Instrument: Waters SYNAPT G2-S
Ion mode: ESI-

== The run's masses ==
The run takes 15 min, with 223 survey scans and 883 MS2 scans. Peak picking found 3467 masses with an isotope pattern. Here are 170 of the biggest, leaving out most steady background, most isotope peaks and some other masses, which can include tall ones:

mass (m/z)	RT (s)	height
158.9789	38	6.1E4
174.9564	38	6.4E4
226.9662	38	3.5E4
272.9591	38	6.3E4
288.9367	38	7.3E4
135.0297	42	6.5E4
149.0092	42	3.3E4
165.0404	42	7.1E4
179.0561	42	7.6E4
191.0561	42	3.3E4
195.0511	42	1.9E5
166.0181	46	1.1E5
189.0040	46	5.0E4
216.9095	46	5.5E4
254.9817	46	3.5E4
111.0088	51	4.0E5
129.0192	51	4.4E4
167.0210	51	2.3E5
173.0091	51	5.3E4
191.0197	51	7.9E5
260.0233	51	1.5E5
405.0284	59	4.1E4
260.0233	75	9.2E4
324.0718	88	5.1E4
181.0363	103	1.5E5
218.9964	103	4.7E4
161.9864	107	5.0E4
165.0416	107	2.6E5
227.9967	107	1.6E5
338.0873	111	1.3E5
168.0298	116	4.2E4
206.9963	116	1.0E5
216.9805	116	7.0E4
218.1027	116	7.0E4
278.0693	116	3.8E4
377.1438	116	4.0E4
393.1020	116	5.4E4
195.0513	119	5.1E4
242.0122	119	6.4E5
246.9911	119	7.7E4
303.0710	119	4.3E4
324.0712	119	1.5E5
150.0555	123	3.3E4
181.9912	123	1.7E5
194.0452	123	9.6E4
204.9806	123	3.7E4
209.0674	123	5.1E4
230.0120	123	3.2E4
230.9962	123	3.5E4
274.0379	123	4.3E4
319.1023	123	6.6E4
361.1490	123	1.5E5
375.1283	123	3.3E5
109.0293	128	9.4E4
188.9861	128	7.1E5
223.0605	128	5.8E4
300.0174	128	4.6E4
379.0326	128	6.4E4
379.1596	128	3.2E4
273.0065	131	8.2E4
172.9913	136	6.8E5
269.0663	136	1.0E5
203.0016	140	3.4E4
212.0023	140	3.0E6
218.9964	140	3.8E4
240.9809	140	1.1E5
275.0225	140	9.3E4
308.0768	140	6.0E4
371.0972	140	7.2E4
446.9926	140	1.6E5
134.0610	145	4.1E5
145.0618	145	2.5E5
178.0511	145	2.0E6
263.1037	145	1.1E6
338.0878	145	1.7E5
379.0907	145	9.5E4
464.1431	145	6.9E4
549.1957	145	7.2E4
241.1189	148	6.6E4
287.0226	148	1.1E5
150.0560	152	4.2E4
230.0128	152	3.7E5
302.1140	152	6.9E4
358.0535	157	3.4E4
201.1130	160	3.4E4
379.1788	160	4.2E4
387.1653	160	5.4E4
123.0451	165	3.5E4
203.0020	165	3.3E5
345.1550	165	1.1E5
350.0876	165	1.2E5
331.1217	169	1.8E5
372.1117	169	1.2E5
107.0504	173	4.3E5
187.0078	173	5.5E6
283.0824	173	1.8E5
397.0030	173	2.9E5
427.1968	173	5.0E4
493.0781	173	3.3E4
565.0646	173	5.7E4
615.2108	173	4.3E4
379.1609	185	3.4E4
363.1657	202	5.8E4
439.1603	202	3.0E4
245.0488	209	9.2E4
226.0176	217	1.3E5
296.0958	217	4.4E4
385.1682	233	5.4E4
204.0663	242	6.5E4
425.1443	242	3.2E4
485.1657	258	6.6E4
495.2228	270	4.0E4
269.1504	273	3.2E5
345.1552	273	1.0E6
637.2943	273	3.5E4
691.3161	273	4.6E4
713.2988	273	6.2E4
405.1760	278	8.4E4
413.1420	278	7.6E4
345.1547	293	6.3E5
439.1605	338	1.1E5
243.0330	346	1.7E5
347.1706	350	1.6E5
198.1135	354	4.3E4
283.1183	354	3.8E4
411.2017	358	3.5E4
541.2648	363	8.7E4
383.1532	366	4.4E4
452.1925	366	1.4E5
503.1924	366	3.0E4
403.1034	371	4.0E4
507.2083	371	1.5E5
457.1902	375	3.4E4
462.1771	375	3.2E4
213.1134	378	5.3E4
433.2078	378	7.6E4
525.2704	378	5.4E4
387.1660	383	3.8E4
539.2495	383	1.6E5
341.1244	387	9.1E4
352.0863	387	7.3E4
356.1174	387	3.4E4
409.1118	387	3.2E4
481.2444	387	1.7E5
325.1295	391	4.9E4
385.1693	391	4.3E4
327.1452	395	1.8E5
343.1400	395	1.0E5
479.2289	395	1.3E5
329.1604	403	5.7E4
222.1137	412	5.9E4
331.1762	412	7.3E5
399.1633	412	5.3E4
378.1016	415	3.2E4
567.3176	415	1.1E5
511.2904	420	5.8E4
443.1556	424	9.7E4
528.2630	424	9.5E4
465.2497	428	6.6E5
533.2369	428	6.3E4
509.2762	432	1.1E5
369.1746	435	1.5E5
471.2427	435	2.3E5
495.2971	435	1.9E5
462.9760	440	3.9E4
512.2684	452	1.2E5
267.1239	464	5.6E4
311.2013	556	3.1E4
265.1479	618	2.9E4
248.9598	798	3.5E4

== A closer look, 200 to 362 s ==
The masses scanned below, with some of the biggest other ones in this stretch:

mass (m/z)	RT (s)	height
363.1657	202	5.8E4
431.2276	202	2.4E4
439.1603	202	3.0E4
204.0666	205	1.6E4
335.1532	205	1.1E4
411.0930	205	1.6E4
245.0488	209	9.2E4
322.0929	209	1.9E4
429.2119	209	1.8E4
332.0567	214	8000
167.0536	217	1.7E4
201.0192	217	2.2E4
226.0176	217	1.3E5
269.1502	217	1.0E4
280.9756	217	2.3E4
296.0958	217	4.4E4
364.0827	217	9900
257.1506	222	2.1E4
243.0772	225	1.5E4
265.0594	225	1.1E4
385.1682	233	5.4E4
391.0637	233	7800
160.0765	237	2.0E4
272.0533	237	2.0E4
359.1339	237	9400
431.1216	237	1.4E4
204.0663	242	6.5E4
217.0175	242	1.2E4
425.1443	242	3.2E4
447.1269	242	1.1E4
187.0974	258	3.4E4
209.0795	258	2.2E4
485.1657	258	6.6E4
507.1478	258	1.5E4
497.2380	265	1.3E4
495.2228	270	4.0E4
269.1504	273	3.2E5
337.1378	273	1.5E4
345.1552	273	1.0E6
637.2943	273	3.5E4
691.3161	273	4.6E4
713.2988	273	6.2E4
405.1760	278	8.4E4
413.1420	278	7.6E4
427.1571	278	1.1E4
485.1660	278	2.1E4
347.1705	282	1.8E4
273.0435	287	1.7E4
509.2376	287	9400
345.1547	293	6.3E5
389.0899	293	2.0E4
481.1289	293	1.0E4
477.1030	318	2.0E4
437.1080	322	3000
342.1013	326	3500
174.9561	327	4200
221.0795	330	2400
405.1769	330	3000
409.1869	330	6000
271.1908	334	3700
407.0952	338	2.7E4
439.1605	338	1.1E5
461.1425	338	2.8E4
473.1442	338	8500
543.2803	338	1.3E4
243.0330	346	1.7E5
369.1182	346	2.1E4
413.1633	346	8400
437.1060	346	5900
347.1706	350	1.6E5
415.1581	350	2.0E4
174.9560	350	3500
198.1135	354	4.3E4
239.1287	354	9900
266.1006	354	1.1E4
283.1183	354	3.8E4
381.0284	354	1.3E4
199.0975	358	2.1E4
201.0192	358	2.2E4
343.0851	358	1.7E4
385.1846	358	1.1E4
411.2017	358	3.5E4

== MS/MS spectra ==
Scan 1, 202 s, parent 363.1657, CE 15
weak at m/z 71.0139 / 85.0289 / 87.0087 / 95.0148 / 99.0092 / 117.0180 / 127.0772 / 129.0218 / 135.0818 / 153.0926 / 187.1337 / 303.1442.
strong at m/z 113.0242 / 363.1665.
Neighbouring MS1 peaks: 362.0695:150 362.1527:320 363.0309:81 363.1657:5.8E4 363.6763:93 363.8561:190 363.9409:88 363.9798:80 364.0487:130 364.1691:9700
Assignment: Ion formula C16H27O9-; adduct and structure open.
Peak formulas, by exact mass:
71.0139 C3H3O2-
85.0289 C4H5O2-
87.0087 C3H3O3-
95.0148 C5H3O2-
99.0092 C4H3O3-
113.0242 C5H5O3-
127.0772 C7H11O2-
135.0818 C9H11O-
153.0926 C9H13O2-
187.1337 C10H19O3-
303.1442 C14H23O7- (C2H4O2 lost)
363.1665 precursor

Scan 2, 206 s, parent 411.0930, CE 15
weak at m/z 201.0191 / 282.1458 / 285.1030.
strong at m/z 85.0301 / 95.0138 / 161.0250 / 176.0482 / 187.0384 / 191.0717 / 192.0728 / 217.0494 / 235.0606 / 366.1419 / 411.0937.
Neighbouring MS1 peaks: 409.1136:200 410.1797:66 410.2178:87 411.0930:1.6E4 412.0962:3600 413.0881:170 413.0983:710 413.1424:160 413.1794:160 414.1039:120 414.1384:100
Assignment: Likely formula C18H20O11 ([M-H]-, ion C18H19O11-).
Peak formulas, by exact mass:
85.0301 C4H5O2-
95.0138 C5H3O2-
161.0250 C9H5O3-
191.0717 C11H11O3-
217.0494 C12H9O4-
235.0606 C12H11O5-
411.0937 precursor

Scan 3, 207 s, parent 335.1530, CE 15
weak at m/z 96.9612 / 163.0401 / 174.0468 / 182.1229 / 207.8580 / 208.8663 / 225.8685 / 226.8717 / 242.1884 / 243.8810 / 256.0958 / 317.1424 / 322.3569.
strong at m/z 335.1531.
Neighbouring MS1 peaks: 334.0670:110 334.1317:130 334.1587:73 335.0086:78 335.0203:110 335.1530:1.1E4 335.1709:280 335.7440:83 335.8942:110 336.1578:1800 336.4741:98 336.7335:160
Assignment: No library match. No formula scored well. Mass differences fit H2O to 317.1424.

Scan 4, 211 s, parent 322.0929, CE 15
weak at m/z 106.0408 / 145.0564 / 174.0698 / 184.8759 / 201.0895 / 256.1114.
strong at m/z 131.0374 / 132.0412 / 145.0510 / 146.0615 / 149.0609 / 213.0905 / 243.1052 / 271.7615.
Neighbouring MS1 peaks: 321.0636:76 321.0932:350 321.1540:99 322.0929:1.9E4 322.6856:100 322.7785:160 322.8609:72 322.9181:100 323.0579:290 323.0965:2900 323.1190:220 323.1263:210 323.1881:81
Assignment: Likely formula C15H17NO7 ([M-H]-, ion C15H16NO7-).
Peak formulas, by exact mass:
145.0510 C6H9O4-
146.0615 C9H8NO-
149.0609 C9H9O2-
213.0905 C14H13O2-

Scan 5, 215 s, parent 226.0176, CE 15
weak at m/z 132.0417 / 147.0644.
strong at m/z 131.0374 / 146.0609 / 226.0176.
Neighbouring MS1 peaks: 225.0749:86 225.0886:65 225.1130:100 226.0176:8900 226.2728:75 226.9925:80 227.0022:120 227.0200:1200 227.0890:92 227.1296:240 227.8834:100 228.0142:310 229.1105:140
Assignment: Tentative composition C9H8NO4S-.
Peak formulas, by exact mass:
146.0609 C9H8NO- (SO3 lost)
226.0176 precursor

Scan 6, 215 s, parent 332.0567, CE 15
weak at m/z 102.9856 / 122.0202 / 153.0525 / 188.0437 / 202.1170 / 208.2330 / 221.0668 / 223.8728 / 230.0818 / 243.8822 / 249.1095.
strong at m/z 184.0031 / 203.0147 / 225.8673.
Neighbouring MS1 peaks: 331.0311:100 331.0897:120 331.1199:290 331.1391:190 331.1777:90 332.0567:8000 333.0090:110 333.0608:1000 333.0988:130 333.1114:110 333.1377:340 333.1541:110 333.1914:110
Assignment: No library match. Ranked ion formulas (unconfirmed): C11H14N3O7S- 0.21. Mass differences fit C5H7NO3 to 203.0147.

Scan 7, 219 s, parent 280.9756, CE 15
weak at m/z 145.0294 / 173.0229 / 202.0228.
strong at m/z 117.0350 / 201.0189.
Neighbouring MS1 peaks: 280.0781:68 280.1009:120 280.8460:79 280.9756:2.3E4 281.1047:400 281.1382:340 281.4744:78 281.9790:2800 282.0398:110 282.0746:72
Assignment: Likely formula C11H6O7S ([M-H]-, ion C11H5O7S-). Class: Coumarins and derivatives.
Candidates for C11H6O7S [M-H]-, with the chance of each:
Bergaptol sulfate, O=c1ccc2c(OS(=O)(=O)O)c3ccoc3cc2o1 (22%)
(7-oxofuro[3,2-g]chromen-9-yl) hydrogen sulfate, O=c1ccc2cc3ccoc3c(OS(=O)(=O)O)c2o1 (in silico) (4%)
not listed (74%)
Peak formulas, by exact mass:
117.0350 C8H5O-
145.0294 C9H5O2-

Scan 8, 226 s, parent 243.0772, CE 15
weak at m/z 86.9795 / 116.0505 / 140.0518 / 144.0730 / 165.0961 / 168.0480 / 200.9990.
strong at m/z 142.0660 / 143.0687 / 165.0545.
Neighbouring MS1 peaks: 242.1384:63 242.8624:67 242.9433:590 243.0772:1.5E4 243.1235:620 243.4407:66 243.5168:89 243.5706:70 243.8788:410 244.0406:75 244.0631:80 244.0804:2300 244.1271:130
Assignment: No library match. Ranked ion formulas (unconfirmed): C13H11N2O3- 0.68. Top candidate: [M-H]- of C13H12N2O3. Assuming C13H11N2O3-: peaks explained: 165.0545 C9H9O3-, 142.0660 C10H8N-, 140.0518 C10H6N-.

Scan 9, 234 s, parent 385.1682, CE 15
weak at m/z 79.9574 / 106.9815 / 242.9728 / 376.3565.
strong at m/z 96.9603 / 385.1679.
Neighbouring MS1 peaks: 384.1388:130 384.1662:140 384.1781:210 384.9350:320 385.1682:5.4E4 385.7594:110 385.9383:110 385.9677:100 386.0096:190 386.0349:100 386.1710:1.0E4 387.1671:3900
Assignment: Ion formula C19H29O6S-; adduct and structure open. Class: Steroids and steroid derivatives.
Peak formulas, by exact mass:
96.9603 HO4S-
385.1679 precursor

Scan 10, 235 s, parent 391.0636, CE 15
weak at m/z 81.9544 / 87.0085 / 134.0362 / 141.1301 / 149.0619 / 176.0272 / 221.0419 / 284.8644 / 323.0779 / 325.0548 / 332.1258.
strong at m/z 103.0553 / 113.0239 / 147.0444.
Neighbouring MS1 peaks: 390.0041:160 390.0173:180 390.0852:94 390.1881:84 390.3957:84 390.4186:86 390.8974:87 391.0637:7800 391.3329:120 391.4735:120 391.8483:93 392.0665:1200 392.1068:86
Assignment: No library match. Ranked ion formulas (unconfirmed): C14H19N2O7S2- 0.11.

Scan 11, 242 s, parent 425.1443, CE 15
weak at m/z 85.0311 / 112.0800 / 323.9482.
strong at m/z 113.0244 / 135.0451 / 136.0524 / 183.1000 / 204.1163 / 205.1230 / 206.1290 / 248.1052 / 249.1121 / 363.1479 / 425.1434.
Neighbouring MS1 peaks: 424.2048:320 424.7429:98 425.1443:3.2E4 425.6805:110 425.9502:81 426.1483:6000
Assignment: Likely formula C20H26O10 ([M-H]-, ion C20H25O10-). Class: Organooxygen compounds.
Candidates for C20H26O10 [M-H]-, with the chance of each:
delta-CEHC glucuronide, Cc1cc(OC2OC(C(=O)O)C(O)C(O)C2O)cc2c1OC(C)(CCC(=O)O)CC2 (43%)
CC(=CCC(=O)O)CCc1cc(O)c(C)cc1OC1OC(C(=O)O)C(O)C(O)C1O (in silico) (4%)
not listed (53%)
Peak formulas, by exact mass:
113.0244 C5H5O3-
135.0451 C8H7O2-
205.1230 C13H17O2-
249.1121 C14H17O4-
363.1479 C19H23O7- (CH2O3 lost)
425.1434 precursor

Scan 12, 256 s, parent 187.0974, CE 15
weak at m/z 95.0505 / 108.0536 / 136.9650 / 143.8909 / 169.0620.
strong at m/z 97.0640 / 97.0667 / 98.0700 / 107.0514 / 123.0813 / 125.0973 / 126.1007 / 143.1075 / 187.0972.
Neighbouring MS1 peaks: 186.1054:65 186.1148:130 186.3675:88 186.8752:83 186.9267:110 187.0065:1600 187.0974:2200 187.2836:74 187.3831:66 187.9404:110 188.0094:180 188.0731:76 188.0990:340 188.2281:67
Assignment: Likely formula C9H16O4 ([M-H]-, ion C9H15O4-).
Candidates for C9H16O4 [M-H]-, with the chance of each:
Azelaic acid, O=C(O)CCCCCCCC(=O)O (44%)
not listed (56%)
Peak formulas, by exact mass:
95.0505 C6H7O- (C3H8O3 lost)
97.0667 C6H9O- (C3H6O3 lost)
107.0514 C7H7O-
123.0813 C8H11O- (CH2O2 + H2O lost)
125.0973 C8H13O- (CH2O3 lost)
143.1075 C8H15O2- (CO2 lost)
187.0972 precursor

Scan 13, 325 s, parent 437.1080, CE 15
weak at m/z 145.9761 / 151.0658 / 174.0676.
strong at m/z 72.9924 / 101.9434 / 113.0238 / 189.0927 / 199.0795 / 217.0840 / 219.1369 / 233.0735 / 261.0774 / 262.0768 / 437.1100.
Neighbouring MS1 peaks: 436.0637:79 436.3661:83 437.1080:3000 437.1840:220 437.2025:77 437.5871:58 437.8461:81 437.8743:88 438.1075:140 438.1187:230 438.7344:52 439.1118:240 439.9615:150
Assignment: Tentative composition C20H21O11-.
Peak formulas, by exact mass:
72.9924 C2HO3-
113.0238 C5H5O3-
189.0927 C12H13O2-
261.0774 C14H13O5-
437.1100 precursor

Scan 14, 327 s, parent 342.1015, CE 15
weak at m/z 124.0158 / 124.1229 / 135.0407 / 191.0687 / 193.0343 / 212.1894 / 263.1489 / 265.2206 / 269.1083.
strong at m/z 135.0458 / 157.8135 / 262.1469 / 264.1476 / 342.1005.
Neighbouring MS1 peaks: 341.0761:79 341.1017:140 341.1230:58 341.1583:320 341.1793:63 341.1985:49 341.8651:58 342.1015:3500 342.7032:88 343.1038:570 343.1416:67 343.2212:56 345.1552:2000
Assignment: Tentative composition C15H20NO6S-.
Peak formulas, by exact mass:
135.0458 C8H7O2-
193.0343 C10H9O2S-
262.1469 C15H20NO3- (SO3 lost)
342.1005 precursor

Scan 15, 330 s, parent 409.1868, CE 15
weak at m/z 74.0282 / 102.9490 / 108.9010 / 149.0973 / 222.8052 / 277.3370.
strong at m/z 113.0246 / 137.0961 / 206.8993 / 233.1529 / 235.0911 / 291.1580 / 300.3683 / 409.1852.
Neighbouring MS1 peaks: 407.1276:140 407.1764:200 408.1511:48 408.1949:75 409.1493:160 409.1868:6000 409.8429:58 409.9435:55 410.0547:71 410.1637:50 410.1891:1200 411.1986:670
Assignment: Tentative composition C21H29O8-.

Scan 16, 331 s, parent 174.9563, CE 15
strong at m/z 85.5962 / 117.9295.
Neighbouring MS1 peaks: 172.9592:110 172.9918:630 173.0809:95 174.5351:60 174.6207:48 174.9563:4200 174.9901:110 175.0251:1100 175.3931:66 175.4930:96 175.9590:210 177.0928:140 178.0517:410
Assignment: Tentative composition CH5O6P2-. A better scan would help confirm this. Much of the strong signal is not assigned to this ion.

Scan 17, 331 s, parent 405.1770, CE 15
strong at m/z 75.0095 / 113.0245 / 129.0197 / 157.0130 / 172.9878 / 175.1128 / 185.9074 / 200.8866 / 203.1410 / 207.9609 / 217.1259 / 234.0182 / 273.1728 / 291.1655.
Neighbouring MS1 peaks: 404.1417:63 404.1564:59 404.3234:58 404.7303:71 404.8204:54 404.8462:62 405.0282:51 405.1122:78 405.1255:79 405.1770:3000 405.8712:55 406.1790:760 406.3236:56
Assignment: Tentative composition C18H29O10-. Much of the strong signal is not assigned to this ion.

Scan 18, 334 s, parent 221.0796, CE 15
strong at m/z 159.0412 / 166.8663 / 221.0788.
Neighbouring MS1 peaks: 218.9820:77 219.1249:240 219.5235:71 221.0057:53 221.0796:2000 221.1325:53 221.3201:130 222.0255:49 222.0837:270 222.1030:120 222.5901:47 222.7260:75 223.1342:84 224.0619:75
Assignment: Tentative composition C10H14NaO4-. This ion alone may not settle the call.

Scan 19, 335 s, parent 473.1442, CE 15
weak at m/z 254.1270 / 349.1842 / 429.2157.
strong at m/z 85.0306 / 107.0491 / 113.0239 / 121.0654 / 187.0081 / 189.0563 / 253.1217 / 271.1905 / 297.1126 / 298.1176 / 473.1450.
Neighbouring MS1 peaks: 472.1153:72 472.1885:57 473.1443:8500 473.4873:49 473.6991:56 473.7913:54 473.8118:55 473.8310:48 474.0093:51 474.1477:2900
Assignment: Tentative composition C24H25O10-.
Peak formulas, by exact mass:
85.0306 C4H5O2-
107.0491 C7H7O-
113.0239 C5H5O3-
121.0654 C8H9O-
189.0563 C11H9O3-
253.1217 C17H17O2-
297.1126 C18H17O4-
473.1450 precursor

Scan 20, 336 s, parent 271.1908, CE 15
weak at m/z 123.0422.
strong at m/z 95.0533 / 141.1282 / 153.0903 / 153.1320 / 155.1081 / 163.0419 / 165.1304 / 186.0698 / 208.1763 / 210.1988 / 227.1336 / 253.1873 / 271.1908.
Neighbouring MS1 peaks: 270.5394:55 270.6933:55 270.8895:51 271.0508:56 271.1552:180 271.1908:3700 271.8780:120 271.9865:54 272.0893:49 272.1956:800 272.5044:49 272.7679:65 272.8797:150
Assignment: Tentative composition C15H27O4-.

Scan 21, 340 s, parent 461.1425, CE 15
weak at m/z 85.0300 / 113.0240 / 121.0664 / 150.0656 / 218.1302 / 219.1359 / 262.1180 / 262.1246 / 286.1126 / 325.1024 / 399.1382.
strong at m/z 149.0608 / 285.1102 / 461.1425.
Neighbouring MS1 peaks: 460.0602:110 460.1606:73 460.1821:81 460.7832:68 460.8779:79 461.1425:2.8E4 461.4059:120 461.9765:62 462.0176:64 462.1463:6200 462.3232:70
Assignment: Tentatively gamma-CEHC glucuronide, Cc1c(OC2OC(C(=O)O)C(O)C(O)C2O)cc2c(c1C)OC(C)(CCC(=O)O)CC2 or a related isomer (C21H28O10, [M+Na-2H]-). This ion alone may not settle the call.
Peak formulas, by exact mass:
85.0300 C4H5O2-
113.0240 C5H5O3-
121.0664 C8H9O-
149.0608 C9H9O2-
219.1359 C12H20NaO2-
285.1102 C15H18NaO4-
461.1425 precursor

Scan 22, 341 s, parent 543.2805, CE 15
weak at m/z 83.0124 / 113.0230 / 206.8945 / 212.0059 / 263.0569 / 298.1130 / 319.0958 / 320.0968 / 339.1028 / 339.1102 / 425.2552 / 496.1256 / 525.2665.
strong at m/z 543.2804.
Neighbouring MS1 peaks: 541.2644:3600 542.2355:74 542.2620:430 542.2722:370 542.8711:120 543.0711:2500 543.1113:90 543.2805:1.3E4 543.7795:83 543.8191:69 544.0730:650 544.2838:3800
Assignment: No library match. Ranked ion formulas (unconfirmed): C29H37F2N4O4- 0.11.

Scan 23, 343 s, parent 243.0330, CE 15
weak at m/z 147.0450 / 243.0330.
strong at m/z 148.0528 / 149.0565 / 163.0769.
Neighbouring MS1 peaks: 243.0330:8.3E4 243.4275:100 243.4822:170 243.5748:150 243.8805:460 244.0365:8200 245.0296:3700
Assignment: [M-H]- of C10H12O5S, probably eugenol sulfate, C=CCc1ccc(OS(=O)(=O)O)c(OC)c1. Class: Organic sulfuric acids and derivatives.
Candidates for C10H12O5S [M-H]-, with the chance of each:
eugenol sulfate, C=CCc1ccc(OS(=O)(=O)O)c(OC)c1 (72%)
not listed (28%)
Peak formulas, by exact mass:
163.0769 C10H11O2- (*Oc1ccc(CC=C)cc1OC)
243.0330 precursor

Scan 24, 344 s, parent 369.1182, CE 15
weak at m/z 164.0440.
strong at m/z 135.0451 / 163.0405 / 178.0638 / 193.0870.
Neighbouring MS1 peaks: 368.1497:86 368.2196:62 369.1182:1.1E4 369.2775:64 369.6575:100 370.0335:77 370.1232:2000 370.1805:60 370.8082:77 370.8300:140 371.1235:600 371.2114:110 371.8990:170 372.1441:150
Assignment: Likely formula C17H22O9 ([M-H]-, ion C17H21O9-).
Candidates for C17H22O9 [M-H]-, with the chance of each:
C=CCc1cc(OC)c(OC2OC(C(=O)O)C(O)C(O)C2O)c(OC)c1 (in silico) (10%)
not listed (90%)
Peak formulas, by exact mass:
135.0451 C8H7O2-
163.0405 C9H7O3-
193.0870 C11H13O3-

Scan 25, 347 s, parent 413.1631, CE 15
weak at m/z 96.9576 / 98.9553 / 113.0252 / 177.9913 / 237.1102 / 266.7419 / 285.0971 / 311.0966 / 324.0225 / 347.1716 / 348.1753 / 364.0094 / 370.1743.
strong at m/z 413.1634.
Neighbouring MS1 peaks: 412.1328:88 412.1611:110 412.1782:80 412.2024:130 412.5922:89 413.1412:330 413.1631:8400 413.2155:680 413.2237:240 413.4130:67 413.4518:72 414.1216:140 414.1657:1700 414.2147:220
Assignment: Ion formula C20H29O7S-; adduct and structure open. A better scan would help confirm this.

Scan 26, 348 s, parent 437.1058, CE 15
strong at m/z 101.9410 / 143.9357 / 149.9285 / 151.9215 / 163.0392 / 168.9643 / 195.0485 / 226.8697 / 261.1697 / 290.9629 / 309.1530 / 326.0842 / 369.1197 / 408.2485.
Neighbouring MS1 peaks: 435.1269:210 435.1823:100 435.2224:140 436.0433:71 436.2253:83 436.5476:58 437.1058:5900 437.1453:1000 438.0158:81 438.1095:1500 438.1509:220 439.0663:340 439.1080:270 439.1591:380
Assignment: Elutes with scan 24, and together they fit one molecule, C17H22O9, as [M-H]- there and [M-H+HCOONa]- here. So this ion is probably C18H22NaO11-.

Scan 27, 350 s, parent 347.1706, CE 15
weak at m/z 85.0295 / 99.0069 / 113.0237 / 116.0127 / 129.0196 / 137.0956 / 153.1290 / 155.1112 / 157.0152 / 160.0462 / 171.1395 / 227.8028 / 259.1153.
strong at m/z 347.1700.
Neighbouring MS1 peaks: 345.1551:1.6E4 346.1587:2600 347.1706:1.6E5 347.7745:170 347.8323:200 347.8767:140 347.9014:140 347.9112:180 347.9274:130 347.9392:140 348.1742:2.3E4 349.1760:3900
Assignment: Likely formula C16H28O8 ([M-H]-, ion C16H27O8-).
Candidates for C16H28O8 [M-H]-, with the chance of each:
CC1CCC(OC2OC(C(=O)O)C(O)C(O)C2O)(C(C)C)C(O)C1 (11%)
CC1CCC(C(C)(C)O)C(OC2OC(C(=O)O)C(O)C(O)C2O)C1 (4%)
6-decanoyloxy-3,4,5-trihydroxyoxane-2-carboxylic acid, CCCCCCCCCC(=O)OC1OC(C(=O)O)C(O)C(O)C1O (in silico) (4%)
not listed (81%)
Peak formulas, by exact mass:
85.0295 C4H5O2-
113.0237 C5H5O3-
129.0196 C5H5O4-
153.1290 C10H17O-
157.0152 C6H5O5-
171.1395 C10H19O2-
347.1700 precursor

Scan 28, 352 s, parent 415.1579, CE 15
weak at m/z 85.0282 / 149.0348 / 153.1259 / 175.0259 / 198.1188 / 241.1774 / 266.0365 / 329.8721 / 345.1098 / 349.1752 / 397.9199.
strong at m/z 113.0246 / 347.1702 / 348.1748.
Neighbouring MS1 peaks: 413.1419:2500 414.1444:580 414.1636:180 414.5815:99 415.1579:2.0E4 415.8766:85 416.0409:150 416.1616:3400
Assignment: Appears at about the same time as scan 27, and the two masses fit one molecule, C16H28O8, as [M-H]- there and [M-H+HCOONa]- here. So this ion is probably C17H28NaO10-.
Peak formulas, by exact mass:
113.0246 C5H5O3-
153.1259 C8H18NaO-

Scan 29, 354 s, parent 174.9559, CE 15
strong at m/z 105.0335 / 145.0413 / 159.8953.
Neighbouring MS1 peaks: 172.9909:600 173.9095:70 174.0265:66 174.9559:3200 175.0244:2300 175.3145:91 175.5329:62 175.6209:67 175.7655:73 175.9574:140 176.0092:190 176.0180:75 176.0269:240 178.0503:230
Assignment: Reads as inorganic or metal-containing ion. A better scan would help confirm this. The spectrum may be mixed.

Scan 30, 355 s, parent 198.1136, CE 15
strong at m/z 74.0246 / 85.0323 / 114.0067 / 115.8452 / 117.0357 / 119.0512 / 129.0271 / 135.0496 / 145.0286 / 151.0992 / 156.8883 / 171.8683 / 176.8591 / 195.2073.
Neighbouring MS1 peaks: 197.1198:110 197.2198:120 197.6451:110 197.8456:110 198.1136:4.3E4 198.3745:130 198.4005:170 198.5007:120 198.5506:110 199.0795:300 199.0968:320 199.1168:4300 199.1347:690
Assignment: Tentative composition C10H16NO3-. A better scan would help confirm this. Much of the strong signal is not assigned to this ion.

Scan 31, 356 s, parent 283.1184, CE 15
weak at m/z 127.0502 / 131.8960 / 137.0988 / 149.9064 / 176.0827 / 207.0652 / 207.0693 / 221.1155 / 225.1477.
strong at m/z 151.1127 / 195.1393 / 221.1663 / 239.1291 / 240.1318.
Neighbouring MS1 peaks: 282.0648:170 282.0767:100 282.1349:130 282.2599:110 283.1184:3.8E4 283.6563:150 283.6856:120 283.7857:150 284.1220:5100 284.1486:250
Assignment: Tentative composition C14H19O6-. A better scan would help confirm this.
Peak formulas, by exact mass:
151.1127 C10H15O-
195.1393 C12H19O2- (C2O4 lost)
207.0652 C11H11O4- (C3H8O2 lost)
239.1291 C13H19O4- (CO2 lost)

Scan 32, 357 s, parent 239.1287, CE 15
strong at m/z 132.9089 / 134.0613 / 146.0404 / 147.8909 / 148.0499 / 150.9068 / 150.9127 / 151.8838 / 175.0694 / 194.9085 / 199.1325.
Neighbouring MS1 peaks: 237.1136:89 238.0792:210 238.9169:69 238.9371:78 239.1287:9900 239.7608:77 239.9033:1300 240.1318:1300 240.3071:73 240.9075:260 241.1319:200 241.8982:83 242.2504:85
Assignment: Appears at about the same time as scan 31, which has this ion among its fragments, so it may be a piece broken off in the ion source. Going by this scan only: Tentative composition C13H19O4-. Much of the strong signal is not assigned to this ion.

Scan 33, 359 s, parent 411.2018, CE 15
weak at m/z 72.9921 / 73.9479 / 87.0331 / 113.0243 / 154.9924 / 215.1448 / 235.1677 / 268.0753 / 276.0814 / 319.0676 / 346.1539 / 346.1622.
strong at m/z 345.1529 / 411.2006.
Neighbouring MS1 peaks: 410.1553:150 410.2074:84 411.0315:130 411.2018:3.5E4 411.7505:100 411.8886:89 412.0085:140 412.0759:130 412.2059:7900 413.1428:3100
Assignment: Tentative composition C21H31O8-.
Peak formulas, by exact mass:
72.9921 C2HO3-
113.0243 C5H5O3-
215.1448 C15H19O-
345.1529 C16H25O8- (C5H6 lost)
411.2006 precursor

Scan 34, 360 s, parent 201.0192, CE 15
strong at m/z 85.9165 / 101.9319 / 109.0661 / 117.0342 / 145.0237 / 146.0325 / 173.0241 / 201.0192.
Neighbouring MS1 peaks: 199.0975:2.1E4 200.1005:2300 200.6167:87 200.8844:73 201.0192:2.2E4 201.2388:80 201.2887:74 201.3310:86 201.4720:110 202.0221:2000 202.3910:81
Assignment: Tentatively Bergaptol, O=c1ccc2c(O)c3ccoc3cc2o1 or a related isomer (C11H6O4, [M-H]-).
Candidates for C11H6O4 [M-H]-, with the chance of each:
Bergaptol, O=c1ccc2c(O)c3ccoc3cc2o1 (45%)
Isobergaptol, O=c1ccc2c(O)cc3occc3c2o1 (6%)
Xanthotoxol, O=c1ccc2cc3ccoc3c(O)c2o1 (5%)
Heratomol, O=c1ccc2cc(O)c3occc3c2o1 (4%)
not listed (40%)
Peak formulas, by exact mass:
117.0342 C8H5O- (C3O3 lost)
201.0192 precursor

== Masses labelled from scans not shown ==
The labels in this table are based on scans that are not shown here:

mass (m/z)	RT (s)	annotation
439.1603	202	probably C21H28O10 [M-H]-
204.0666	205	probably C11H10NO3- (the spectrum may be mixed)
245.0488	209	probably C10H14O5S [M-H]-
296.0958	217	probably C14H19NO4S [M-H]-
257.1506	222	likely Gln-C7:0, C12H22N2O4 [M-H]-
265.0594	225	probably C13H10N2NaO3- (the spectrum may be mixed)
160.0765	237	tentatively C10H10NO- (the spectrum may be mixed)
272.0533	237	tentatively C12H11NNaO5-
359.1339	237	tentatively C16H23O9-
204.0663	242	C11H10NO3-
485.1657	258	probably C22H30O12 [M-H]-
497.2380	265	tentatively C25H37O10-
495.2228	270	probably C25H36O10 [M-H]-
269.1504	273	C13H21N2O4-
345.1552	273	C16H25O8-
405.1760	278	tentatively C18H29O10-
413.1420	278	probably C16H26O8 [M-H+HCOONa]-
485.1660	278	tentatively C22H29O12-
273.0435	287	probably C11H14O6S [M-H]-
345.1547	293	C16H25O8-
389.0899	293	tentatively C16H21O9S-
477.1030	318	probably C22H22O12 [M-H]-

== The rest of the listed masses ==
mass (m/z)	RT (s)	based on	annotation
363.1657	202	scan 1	C16H27O9-
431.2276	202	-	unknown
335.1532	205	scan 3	unknown
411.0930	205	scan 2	probably C18H20O11 [M-H]-
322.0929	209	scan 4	probably C15H17NO7 [M-H]-
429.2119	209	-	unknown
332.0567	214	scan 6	unknown
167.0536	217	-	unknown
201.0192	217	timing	probably an in-source fragment of the molecule that gives 280.9756 (C11H6O7S)
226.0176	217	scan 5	tentatively C9H8NO4S-
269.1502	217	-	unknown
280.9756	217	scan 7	probably C11H6O7S [M-H]-
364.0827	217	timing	probably [M-H+HCOONa]- of the molecule that gives 296.0958 (C14H19NO4S)
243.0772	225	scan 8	unknown
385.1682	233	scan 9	C19H29O6S-
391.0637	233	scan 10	unknown
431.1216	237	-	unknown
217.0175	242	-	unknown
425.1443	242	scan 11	probably C20H26O10 [M-H]-
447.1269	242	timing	probably [M+Na-2H]- of the molecule that gives 425.1443 (C20H26O10)
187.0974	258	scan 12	probably C9H16O4 [M-H]-
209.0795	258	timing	probably [M+Na-2H]- of the molecule that gives 187.0974 (C9H16O4)
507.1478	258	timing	probably [M+Na-2H]- of the molecule that gives 485.1657 (C22H30O12)
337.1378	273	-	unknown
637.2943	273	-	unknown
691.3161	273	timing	probably [2M-H]- of the molecule that gives 345.1552 (C16H26O8)
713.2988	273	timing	probably [2M+Na-2H]- of the molecule that gives 345.1552 (C16H26O8)
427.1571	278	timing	probably [M-H+CH3COONa]- of the molecule that gives 413.1420 (C16H26O8)
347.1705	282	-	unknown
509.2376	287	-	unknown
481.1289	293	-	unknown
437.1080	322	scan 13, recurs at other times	tentatively C20H21O11- (perhaps background, or a peak's tail)
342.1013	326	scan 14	tentatively C15H20NO6S-
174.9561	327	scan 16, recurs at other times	tentatively CH5O6P2- (the spectrum may be mixed) (perhaps background, or a peak's tail)
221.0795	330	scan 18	tentatively C10H14NaO4-
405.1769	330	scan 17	tentatively C18H29O10- (the spectrum may be mixed)
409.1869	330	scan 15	tentatively C21H29O8-
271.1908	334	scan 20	tentatively C15H27O4-
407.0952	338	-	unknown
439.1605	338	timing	probably [M-H]- of the molecule that gives 461.1425 (tentatively gamma-CEHC glucuronide or an isomer)
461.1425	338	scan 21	tentatively gamma-CEHC glucuronide or an isomer, C21H28O10 [M+Na-2H]-
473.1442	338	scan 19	tentatively C24H25O10-
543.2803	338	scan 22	unknown
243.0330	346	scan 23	likely eugenol sulfate, C10H12O5S [M-H]-
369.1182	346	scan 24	probably C17H22O9 [M-H]-
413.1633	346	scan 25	probably C20H29O7S-
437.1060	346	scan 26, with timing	probably [M-H+HCOONa]- of the molecule that gives 369.1182 (C17H22O9)
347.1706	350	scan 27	probably C16H28O8 [M-H]-
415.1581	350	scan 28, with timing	probably [M-H+HCOONa]- of the molecule that gives 347.1706 (C16H28O8)
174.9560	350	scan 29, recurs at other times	probably an inorganic or metal-containing ion (perhaps background, or a peak's tail)
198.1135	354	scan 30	tentatively C10H16NO3- (the spectrum may be mixed)
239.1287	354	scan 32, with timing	C13H19O4-, probably an in-source fragment of the molecule that gives 283.1183 (tentatively C14H19O6-)
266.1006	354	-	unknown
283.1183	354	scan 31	tentatively C14H19O6-
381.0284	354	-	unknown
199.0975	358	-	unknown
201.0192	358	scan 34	tentatively Bergaptol or an isomer, C11H6O4 [M-H]-
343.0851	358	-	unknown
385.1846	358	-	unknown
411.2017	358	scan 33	tentatively C21H31O8-

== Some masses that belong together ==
- At 217 s, 2 masses probably come from one molecule, C11H6O7S: 280.9756 [M-H]- and 201.0192 fragment.
- At 217 s, 2 masses probably come from one molecule, C14H19NO4S: 296.0958 [M-H]- and 364.0827 [M-H+HCOONa]-.
- At 242 s, 2 masses probably come from one molecule, C20H26O10: 425.1443 [M-H]- and 447.1269 [M+Na-2H]-.
- At 258 s, 2 masses probably come from one molecule, C9H16O4: 187.0974 [M-H]- and 209.0795 [M+Na-2H]-.
- At 258 s, 2 masses probably come from one molecule, C22H30O12: 485.1657 [M-H]- and 507.1478 [M+Na-2H]-.
- At 273 s, 3 masses probably come from one molecule, C16H26O8: 345.1552 [M-H]-, 691.3161 [2M-H]- and 713.2988 [2M+Na-2H]-.
- At 278 s, 2 masses probably come from one molecule, C16H26O8: 413.1420 [M-H+HCOONa]- and 427.1571 [M-H+CH3COONa]-.
- At 338 s, 2 masses probably come from one molecule, tentatively gamma-CEHC glucuronide or an isomer (C21H28O10): 461.1425 [M+Na-2H]- and 439.1605 [M-H]-.
- At 346 s, 2 masses probably come from one molecule, C17H22O9: 369.1182 [M-H]- and 437.1060 [M-H+HCOONa]-.
- At 350 s, 2 masses probably come from one molecule, C16H28O8: 347.1706 [M-H]- and 415.1581 [M-H+HCOONa]-.